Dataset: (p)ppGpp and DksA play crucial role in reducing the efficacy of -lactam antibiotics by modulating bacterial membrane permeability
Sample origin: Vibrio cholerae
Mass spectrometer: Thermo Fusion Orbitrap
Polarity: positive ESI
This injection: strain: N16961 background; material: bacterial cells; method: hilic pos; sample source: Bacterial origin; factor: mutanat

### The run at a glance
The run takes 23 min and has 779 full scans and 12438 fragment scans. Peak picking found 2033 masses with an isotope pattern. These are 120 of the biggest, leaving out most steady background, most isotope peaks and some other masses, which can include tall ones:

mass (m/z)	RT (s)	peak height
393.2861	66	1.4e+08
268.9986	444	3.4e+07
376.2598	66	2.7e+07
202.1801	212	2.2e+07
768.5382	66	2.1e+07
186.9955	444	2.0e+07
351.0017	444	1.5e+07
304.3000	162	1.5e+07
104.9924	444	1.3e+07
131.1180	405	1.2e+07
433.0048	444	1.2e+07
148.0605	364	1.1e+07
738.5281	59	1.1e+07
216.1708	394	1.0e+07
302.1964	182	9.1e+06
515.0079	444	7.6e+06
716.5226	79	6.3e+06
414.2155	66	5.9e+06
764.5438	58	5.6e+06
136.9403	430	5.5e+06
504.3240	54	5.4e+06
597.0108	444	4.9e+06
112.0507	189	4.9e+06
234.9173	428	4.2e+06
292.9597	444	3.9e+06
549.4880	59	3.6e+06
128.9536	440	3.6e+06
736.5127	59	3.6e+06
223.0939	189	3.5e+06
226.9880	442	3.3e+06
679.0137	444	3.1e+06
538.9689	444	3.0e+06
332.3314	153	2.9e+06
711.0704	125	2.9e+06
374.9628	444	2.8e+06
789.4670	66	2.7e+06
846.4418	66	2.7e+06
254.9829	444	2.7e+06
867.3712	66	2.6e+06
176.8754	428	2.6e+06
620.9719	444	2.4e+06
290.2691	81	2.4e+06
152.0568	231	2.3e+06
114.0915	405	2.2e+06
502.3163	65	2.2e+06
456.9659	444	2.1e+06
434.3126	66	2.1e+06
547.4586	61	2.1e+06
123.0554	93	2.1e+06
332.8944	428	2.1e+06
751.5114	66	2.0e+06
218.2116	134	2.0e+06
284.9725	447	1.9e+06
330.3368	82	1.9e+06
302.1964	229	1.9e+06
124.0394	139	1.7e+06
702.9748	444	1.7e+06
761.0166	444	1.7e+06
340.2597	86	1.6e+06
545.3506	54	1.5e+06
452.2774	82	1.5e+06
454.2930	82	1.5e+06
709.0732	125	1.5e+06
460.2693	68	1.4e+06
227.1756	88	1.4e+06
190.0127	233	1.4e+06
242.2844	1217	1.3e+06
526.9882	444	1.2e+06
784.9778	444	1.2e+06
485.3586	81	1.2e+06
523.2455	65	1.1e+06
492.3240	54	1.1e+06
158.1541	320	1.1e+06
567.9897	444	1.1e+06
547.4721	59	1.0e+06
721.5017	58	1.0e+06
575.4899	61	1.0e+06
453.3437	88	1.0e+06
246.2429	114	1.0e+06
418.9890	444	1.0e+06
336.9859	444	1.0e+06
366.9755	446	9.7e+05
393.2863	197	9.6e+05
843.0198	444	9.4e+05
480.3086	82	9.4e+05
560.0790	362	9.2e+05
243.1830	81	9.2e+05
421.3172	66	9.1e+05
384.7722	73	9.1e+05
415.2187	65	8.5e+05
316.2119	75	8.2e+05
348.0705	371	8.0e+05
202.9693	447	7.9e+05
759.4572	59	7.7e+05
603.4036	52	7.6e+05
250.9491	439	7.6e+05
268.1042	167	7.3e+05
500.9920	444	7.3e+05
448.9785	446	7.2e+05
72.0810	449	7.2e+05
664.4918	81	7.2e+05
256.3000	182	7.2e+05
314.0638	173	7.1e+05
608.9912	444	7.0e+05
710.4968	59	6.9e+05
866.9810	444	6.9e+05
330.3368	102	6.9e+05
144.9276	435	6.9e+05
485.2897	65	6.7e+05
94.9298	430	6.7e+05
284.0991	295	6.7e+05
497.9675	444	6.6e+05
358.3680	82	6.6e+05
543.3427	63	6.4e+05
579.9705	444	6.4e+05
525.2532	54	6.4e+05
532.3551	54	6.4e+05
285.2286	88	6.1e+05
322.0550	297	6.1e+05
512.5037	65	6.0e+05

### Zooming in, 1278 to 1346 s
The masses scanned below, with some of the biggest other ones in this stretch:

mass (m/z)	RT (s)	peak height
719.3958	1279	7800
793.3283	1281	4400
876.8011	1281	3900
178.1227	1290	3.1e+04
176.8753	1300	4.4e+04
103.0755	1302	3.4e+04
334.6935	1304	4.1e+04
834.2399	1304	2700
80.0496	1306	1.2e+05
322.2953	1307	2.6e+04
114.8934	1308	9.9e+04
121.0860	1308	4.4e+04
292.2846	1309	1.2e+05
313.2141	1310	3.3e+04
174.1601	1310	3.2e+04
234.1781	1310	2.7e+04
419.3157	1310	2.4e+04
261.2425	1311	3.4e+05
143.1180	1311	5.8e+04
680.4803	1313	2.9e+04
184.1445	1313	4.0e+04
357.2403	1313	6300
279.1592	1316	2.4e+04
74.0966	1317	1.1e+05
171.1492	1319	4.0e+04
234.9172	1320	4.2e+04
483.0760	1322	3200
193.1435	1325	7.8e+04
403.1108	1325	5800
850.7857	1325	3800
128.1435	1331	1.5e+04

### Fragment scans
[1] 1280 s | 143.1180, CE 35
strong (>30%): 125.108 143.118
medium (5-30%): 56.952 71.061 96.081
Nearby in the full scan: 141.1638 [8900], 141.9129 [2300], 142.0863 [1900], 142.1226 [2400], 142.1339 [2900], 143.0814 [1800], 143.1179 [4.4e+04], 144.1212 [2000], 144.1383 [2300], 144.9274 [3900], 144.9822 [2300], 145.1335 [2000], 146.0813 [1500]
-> Likely formula C7H14N2O ([M+H]+, ion C7H15N2O+).
Possible structures for C7H14N2O [M+H]+ (probability): 1-amino-3-ethenylpiperidin-3-ol, C=CC1(O)CCCN(N)C1 0.08; 1,2,3,3a,4,5,6,7-octahydropyrazolo[1,5-a]pyridin-4-ol, OC1CCCN2NCCC12 0.05; OCC1NCC2CNCC21 0.03; none of these 0.84
Fragment ions: m/z 71.061 C3H7N2+ (loss of C4H8O); m/z 96.081 C6H10N+ (loss of CH5NO); m/z 125.108 C7H13N2+ (loss of H2O); m/z 143.118 C7H15N2O+ (precursor)

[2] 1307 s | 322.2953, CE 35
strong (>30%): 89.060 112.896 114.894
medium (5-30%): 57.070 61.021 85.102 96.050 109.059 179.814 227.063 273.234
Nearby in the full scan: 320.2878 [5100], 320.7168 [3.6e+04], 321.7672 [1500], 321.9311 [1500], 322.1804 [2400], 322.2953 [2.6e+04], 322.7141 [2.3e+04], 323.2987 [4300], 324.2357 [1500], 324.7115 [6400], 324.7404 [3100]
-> Formula: undetermined. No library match. The spectrum may be mixed.

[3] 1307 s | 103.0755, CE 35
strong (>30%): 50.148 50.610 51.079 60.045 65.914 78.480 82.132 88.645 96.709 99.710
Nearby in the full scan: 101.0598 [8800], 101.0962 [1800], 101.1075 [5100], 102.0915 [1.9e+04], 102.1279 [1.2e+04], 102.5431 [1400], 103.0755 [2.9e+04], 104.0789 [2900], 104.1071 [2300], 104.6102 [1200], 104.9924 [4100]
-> Likely formula C5H10O2 ([M+H]+, ion C5H11O2+). Much of the strong signal is not assigned to this ion.

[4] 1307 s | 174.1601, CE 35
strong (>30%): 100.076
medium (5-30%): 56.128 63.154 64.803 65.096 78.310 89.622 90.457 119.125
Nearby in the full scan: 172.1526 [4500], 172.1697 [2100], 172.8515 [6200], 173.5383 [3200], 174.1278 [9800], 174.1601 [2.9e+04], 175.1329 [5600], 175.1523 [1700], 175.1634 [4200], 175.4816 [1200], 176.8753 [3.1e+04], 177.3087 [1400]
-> Likely formula C8H19N3O ([M+H]+, ion C8H20N3O+). Likely class: Carboxylic acids and derivatives.
Fragment ions: m/z 100.076 C5H10NO+ (loss of C3H10N2)

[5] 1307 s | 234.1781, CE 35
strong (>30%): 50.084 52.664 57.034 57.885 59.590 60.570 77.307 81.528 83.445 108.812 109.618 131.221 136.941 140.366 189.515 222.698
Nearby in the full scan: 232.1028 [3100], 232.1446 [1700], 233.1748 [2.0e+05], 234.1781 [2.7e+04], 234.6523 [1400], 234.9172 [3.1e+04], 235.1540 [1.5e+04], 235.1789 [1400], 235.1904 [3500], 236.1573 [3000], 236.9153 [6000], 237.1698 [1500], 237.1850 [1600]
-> Composition C12H25O4+; not identified further. What was isolated is the M+1 isotope of that ion. The spectrum may be mixed.

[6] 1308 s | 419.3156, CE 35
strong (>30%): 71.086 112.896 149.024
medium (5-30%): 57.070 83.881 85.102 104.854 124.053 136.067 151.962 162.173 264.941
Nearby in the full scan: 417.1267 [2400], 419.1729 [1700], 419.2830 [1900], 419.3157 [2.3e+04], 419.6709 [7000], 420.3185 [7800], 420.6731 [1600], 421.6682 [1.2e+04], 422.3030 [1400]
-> Composition C26H43O4+; not identified further. This scan alone may not settle the call. Much of the strong signal is not assigned to this ion.

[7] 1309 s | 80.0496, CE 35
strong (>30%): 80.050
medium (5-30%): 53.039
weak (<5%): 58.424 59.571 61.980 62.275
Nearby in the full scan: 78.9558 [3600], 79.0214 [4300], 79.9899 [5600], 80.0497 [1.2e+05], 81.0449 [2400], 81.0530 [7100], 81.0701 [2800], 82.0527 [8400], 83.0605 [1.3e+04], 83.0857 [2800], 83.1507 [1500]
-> Composition C5H6N+; not identified further. This scan alone may not settle the call.
Fragment ions: m/z 53.039 C4H5+ (loss of HCN); m/z 80.050 C5H6N+ (precursor)

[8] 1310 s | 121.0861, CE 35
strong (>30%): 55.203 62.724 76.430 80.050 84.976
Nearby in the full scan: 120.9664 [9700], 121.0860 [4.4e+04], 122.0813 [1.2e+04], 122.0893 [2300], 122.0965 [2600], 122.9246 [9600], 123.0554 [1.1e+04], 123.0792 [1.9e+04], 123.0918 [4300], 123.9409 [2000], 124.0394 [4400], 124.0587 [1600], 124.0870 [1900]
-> Composition C5H13O3+; not identified further. This scan alone may not settle the call. Much of the strong signal is not assigned to this ion.

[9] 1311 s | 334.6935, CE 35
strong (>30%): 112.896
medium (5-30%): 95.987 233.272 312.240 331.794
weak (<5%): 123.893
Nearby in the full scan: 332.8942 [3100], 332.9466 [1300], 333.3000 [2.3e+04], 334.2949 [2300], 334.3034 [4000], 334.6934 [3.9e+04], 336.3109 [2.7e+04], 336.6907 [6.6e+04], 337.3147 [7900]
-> Likely inorganic or metal-containing ion.

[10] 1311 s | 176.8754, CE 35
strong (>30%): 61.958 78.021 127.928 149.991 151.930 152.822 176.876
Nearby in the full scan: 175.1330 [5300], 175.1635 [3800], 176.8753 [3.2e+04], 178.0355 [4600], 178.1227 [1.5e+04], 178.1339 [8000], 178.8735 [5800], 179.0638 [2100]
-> Likely inorganic or metal-containing ion.

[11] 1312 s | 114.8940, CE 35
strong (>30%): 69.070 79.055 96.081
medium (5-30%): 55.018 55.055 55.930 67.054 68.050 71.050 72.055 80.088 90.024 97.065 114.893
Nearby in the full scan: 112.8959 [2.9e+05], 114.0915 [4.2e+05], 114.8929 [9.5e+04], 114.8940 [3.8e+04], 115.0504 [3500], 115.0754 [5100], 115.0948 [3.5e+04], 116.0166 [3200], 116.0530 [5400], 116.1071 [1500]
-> Formula: undetermined. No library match.

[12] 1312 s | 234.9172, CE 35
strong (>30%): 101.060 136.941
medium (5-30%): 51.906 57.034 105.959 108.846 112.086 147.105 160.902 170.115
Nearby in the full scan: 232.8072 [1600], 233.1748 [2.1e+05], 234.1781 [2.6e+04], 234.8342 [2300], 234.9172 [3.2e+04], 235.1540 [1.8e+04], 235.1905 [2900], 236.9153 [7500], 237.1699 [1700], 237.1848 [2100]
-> Neutral losses: H3PO4 to 136.941. Formula: undetermined. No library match. The spectrum may be mixed.

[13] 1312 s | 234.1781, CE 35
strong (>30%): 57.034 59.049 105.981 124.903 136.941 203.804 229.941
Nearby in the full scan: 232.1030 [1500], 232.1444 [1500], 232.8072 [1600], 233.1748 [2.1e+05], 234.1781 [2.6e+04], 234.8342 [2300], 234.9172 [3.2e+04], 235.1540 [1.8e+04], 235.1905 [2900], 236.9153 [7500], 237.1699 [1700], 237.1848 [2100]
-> Composition C12H25O4+; not identified further. What was isolated is the M+1 isotope of that ion. The spectrum may be mixed.

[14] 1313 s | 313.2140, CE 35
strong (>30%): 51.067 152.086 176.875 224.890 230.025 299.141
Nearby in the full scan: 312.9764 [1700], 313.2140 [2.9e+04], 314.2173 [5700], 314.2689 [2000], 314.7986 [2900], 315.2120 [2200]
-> Composition C16H34KO3+; not identified further. This ion alone may not settle the call. Much of the strong signal is not assigned to this ion.

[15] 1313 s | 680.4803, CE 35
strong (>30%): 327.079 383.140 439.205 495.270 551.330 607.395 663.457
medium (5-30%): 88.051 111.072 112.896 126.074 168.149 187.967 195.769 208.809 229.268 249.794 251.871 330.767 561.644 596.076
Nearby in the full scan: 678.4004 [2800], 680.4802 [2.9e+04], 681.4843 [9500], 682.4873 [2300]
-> [M+NH4]+ of C42H63O4P; best candidate, uncertain: Tris(2,4-di-tert-butylphenyl)phosphate, CC(C)(C)c1ccc(OP(=O)(Oc2ccc(C(C)(C)C)cc2C(C)(C)C)Oc2ccc(C(C)(C)C)cc2C(C)(C)C)c(C(C)(C)C)c1. This scan alone may not settle the call.
Possible structures for C42H63O4P [M+NH4]+ (probability): Tris(2,4-di-tert-butylphenyl)phosphate, CC(C)(C)c1ccc(OP(=O)(Oc2ccc(C(C)(C)C)cc2C(C)(C)C)Oc2ccc(C(C)(C)C)cc2C(C)(C)C)c(C(C)(C)C)c1 0.53; none of these 0.47
Fragment ions: m/z 327.079 C18H16O4P+; m/z 439.205 C26H32O4P+; m/z 495.270 C30H40O4P+; m/z 551.330 C34H48O4P+; m/z 607.395 C38H56O4P+ (loss of C4H11N); m/z 663.457 C42H64O4P+ (loss of NH3)

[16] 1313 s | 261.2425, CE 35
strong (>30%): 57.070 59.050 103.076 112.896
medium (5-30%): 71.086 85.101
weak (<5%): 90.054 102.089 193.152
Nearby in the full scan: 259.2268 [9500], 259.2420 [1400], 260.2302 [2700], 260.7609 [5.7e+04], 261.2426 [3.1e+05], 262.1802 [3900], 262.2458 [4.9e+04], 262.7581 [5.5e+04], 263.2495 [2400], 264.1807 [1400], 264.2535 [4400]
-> Likely formula C15H32O3 ([M+H]+, ion C15H33O3+).
Possible structures for C15H32O3 [M+H]+ (probability): 1-[2-(2-methoxyethoxy)ethoxy]decane, CCCCCCCCCCOCCOCCOC 0.45; none of these 0.55
Fragment ions: m/z 57.070 C4H9+; m/z 59.050 C3H7O+; m/z 71.086 C5H11+; m/z 85.101 C6H13+; m/z 103.076 C5H11O2+

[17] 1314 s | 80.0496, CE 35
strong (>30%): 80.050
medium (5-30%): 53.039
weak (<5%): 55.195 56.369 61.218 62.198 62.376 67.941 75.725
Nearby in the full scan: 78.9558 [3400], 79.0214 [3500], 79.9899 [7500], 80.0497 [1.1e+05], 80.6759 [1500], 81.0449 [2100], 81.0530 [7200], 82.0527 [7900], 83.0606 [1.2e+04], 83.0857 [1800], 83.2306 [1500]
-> Composition C5H6N+; not identified further. This scan alone may not settle the call.

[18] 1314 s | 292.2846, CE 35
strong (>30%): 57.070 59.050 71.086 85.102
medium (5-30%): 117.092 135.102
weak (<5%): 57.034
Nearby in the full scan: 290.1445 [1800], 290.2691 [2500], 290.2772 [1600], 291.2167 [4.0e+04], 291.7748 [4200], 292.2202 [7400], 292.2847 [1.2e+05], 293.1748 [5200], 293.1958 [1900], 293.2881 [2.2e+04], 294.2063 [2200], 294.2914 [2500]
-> Likely formula C16H34O3 ([M+NH4]+, ion C16H38NO3+).
Fragment ions: m/z 57.034 C3H5O+; m/z 57.070 C4H9+; m/z 59.050 C3H7O+; m/z 71.086 C5H11+; m/z 85.102 C6H13+; m/z 117.092 C6H13O2+; m/z 135.102 C6H15O3+

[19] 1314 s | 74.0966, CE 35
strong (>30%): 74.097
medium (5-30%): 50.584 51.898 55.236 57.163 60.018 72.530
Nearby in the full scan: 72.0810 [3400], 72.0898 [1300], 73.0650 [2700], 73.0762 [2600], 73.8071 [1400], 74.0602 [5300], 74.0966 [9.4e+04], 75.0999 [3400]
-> Tentative composition C4H12N+. Possibly formed in the source.

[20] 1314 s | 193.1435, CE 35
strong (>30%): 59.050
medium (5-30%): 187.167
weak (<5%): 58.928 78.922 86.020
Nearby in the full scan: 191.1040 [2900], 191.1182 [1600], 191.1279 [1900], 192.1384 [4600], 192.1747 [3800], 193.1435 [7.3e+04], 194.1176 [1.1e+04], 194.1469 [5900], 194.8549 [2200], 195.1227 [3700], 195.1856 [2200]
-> Composition C9H21O4+; not identified further.
Fragment ions: m/z 59.050 C3H7O+

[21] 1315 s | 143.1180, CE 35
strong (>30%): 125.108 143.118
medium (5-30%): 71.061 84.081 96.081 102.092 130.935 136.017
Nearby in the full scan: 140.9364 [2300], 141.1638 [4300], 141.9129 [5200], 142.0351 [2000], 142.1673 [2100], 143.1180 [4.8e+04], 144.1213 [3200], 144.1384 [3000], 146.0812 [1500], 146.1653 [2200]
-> Composition C7H15N2O+; not identified further.
Fragment ions: m/z 71.061 C3H7N2+ (loss of C4H8O); m/z 84.081 C5H10N+ (loss of C2H5NO); m/z 96.081 C6H10N+ (loss of CH5NO); m/z 102.092 C5H12NO+ (loss of C2H3N); m/z 125.108 C7H13N2+ (loss of H2O); m/z 143.118 C7H15N2O+ (precursor)

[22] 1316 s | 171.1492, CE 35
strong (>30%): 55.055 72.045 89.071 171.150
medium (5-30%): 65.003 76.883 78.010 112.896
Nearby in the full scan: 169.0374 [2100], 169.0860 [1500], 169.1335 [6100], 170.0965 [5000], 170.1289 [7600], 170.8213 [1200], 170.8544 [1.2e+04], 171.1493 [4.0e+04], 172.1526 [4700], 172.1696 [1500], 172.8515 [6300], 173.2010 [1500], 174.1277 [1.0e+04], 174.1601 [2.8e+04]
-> Likely formula C9H18N2O ([M+H]+, ion C9H19N2O+).
Possible structures for C9H18N2O [M+H]+ (probability): 3-Cyclohexyl-1,1-dimethylurea, CN(C)C(=O)NC1CCCCC1 0.25; none of these 0.75
Fragment ions: m/z 55.055 C4H7+; m/z 65.003 C4HO+; m/z 72.045 C3H6NO+ (loss of C6H13N); m/z 89.071 C3H9N2O+ (loss of C6H10); m/z 171.150 C9H19N2O+ (precursor)

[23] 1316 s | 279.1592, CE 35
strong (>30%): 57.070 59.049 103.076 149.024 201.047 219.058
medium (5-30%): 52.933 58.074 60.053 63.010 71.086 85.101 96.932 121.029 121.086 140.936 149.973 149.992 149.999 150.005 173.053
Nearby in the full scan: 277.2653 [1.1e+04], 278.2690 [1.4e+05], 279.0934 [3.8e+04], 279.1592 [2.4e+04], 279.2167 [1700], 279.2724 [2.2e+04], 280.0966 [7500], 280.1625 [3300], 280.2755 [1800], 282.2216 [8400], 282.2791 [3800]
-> Composition C16H23O4+; not identified further. Likely class: Benzene and substituted derivatives.
Possible structures for C16H22O4 [M+H]+ (probability): Diisobutyl phthalate, CC(C)COC(=O)c1ccccc1C(=O)OCC(C)C 0.14; Dibutyl phthalate, CCCCOC(=O)c1ccccc1C(=O)OCCCC 0.06; Octyl hydrogen phthalate, CCCCCCCCOC(=O)c1ccccc1C(=O)O 0.06; none of these 0.74
Fragment ions: m/z 57.070 C4H9+; m/z 59.049 C3H7O+; m/z 71.086 C5H11+; m/z 85.101 C6H13+; m/z 103.076 C5H11O2+; m/z 121.029 C7H5O2+; m/z 121.086 C5H13O3+; m/z 149.024 C8H5O3+

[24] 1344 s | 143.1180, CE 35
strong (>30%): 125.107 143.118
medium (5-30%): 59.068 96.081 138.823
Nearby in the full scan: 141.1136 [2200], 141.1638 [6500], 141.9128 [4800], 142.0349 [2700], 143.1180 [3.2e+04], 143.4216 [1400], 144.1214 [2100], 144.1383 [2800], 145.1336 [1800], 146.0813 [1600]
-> Likely formula C7H14N2O ([M+H]+, ion C7H15N2O+).
Possible structures for C7H14N2O [M+H]+ (probability): OCC12CNCC1CNC2 0.28; OC1CNC2CNCC2C1 (in silico) 0.03; none of these 0.69
Fragment ions: m/z 96.081 C6H10N+ (loss of CH5NO); m/z 125.107 C7H13N2+ (loss of H2O); m/z 143.118 C7H15N2O+ (precursor)

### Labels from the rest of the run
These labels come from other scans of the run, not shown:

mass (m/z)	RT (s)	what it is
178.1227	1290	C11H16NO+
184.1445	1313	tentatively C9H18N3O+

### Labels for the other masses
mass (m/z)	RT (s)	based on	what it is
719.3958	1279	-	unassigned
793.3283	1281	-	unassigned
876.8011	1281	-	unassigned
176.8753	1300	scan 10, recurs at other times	probably an inorganic or metal-containing ion (perhaps background, or a peak's tail)
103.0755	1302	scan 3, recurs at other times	probably C5H10O2 [M+H]+ (the spectrum may be mixed) (perhaps background, or a peak's tail)
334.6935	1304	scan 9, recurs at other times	probably an inorganic or metal-containing ion (perhaps background, or a peak's tail)
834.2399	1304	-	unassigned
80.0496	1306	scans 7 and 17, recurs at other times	probably C5H6N+ (perhaps background, or a peak's tail)
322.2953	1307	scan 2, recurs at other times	unassigned (perhaps background, or a peak's tail)
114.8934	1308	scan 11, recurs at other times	unassigned (perhaps background, or a peak's tail)
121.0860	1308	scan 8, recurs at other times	probably C5H13O3+ (the spectrum may be mixed) (perhaps background, or a peak's tail)
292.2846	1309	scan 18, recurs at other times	probably C16H34O3 [M+NH4]+ (perhaps background, or a peak's tail)
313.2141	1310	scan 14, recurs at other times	probably C16H34KO3+ (the spectrum may be mixed) (perhaps background, or a peak's tail)
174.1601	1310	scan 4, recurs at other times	probably C8H19N3O [M+H]+ (perhaps background, or a peak's tail)
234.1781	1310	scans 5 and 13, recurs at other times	perhaps an isotope peak of C12H25O4+ (perhaps background, or a peak's tail)
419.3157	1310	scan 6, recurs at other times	probably C26H43O4+ (the spectrum may be mixed) (perhaps background, or a peak's tail)
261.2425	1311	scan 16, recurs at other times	probably C15H32O3 [M+H]+ (perhaps background, or a peak's tail)
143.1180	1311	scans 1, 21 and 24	probably C7H14N2O [M+H]+
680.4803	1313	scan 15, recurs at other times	tentatively Tris(2,4-di-tert-butylphenyl)phosphate, C42H63O4P [M+NH4]+, usually a lab contaminant (perhaps background, or a peak's tail)
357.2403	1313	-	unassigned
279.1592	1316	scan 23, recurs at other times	C16H23O4+ (perhaps background, or a peak's tail)
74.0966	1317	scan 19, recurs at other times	tentatively C4H12N+ (perhaps background, or a peak's tail)
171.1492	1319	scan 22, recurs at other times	probably C9H18N2O [M+H]+ (perhaps background, or a peak's tail)
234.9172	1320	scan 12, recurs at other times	unassigned (perhaps background, or a peak's tail)
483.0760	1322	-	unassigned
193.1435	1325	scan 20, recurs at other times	C9H21O4+ (perhaps background, or a peak's tail)
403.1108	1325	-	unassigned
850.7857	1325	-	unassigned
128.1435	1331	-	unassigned